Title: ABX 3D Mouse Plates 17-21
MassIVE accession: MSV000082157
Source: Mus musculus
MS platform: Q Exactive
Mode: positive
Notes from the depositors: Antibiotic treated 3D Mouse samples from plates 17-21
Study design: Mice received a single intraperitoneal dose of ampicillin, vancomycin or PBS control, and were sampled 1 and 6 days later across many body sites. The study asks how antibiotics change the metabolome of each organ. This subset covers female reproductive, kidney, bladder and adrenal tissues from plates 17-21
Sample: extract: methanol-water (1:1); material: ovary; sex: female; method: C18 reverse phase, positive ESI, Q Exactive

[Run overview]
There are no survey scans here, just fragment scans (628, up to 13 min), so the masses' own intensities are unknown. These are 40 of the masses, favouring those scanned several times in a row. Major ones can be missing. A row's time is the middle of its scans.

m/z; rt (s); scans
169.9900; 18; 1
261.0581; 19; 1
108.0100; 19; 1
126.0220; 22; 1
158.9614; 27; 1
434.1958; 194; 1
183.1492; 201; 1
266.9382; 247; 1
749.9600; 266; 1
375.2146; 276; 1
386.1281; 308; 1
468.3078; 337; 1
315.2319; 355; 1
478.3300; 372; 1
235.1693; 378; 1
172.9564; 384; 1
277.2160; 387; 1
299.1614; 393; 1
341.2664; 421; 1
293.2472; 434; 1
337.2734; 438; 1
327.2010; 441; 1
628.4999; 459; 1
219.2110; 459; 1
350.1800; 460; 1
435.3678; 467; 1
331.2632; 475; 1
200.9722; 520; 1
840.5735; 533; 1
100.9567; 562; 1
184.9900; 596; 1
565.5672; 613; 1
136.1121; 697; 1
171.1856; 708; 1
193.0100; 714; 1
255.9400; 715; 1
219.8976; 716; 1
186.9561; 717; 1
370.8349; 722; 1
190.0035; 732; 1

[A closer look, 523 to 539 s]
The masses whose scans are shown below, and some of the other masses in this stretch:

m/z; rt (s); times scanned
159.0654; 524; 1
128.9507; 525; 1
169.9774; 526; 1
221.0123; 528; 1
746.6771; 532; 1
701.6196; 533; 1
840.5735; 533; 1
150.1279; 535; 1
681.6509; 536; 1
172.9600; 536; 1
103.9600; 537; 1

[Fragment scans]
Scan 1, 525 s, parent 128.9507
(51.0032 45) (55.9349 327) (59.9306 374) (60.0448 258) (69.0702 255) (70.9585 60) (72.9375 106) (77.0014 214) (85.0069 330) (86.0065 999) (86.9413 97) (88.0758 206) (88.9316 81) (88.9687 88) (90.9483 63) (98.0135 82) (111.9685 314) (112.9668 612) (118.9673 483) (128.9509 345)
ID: Reads as inorganic or metal-containing ion. This scan alone may not settle the call. Estimated probability 0.78.

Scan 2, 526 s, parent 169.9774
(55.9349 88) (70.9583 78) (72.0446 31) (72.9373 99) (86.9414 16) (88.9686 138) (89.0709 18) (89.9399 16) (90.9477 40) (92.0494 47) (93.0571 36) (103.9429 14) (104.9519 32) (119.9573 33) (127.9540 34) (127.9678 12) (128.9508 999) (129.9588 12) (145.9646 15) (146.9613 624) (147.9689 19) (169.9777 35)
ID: Reads as inorganic or metal-containing ion. Estimated probability 0.80.

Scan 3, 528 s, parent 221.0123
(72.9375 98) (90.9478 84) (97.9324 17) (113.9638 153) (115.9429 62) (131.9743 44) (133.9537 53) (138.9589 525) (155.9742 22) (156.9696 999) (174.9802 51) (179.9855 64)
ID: Reads as inorganic or metal-containing ion. Estimated probability 0.80.

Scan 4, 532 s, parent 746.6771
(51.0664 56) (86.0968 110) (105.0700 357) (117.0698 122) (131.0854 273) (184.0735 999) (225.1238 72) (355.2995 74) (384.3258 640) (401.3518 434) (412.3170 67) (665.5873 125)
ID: Formula: undetermined. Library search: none.

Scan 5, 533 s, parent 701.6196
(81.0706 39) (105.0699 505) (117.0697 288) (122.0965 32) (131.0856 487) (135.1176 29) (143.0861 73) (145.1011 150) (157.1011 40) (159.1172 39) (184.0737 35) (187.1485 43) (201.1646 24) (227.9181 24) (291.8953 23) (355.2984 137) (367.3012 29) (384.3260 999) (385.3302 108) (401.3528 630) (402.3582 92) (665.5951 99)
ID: Tentatively CCCCCCC(O)CCCCCCCCCCC(=O)NCc1cccc(CNC(=O)CCCCCCCCCCC(O)CCCCCC)c1 or a related isomer (C44H80N2O4, [M+H]+). Estimated probability 0.52.
Peaks: 401.3528: C26H45N2O+ | 384.3260: C26H42NO+ | 187.1485: C14H19+ | 157.1011: C12H13+ | 145.1011: C11H13+ | 143.0861: C11H11+ | 131.0856: C10H11+ | 117.0697: C9H9+ | 105.0699: C8H9+

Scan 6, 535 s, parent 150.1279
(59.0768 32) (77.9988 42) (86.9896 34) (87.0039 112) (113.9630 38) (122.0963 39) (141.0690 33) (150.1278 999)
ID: The ion is C10H16N+. This scan alone may not settle the call.

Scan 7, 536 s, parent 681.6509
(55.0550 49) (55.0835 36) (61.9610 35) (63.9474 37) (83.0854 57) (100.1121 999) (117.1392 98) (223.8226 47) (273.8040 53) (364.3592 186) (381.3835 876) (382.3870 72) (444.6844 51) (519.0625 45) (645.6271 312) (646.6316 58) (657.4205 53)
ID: Tentatively CCCCCCC(O)CCCCCCCCCCC(=O)NCCCCCCNC(=O)CCCCCCCCCCC(O)CCCCCC or a related isomer (C42H84N2O4, [M+H]+). Estimated probability 0.57. Class: Fatty Acyls.
Peaks: 381.3835: C24H49N2O+ | 117.1392: C6H17N2+ | 100.1121: C6H14N+ | 83.0854: C6H11+ | 55.0550: C4H7+

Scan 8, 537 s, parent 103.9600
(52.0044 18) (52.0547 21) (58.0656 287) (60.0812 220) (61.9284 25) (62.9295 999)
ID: Reads as inorganic or metal-containing ion. This scan alone may not settle the call. Estimated probability 0.78.

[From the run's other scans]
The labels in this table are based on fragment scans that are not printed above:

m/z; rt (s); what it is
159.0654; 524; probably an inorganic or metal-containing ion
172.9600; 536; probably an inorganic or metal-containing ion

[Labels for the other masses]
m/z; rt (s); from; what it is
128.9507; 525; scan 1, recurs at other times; probably an inorganic or metal-containing ion (perhaps background, or a peak's tail)
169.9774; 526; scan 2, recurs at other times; probably an inorganic or metal-containing ion (perhaps background, or a peak's tail)
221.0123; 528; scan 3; probably an inorganic or metal-containing ion
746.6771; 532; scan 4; unknown
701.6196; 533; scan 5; tentatively CCCCCCC(O)CCCCCCCCCCC(=O)NCc1cccc(CNC(=O)CCCCCCCCCCC(O)CCCCCC)c1 or an isomer, C44H80N2O4 [M+H]+, usually a lab contaminant
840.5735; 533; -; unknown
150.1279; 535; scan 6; probably C10H16N+
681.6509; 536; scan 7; tentatively CCCCCCC(O)CCCCCCCCCCC(=O)NCCCCCCNC(=O)CCCCCCCCCCC(O)CCCCCC or an isomer, C42H84N2O4 [M+H]+, usually a lab contaminant
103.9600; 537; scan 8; probably an inorganic or metal-containing ion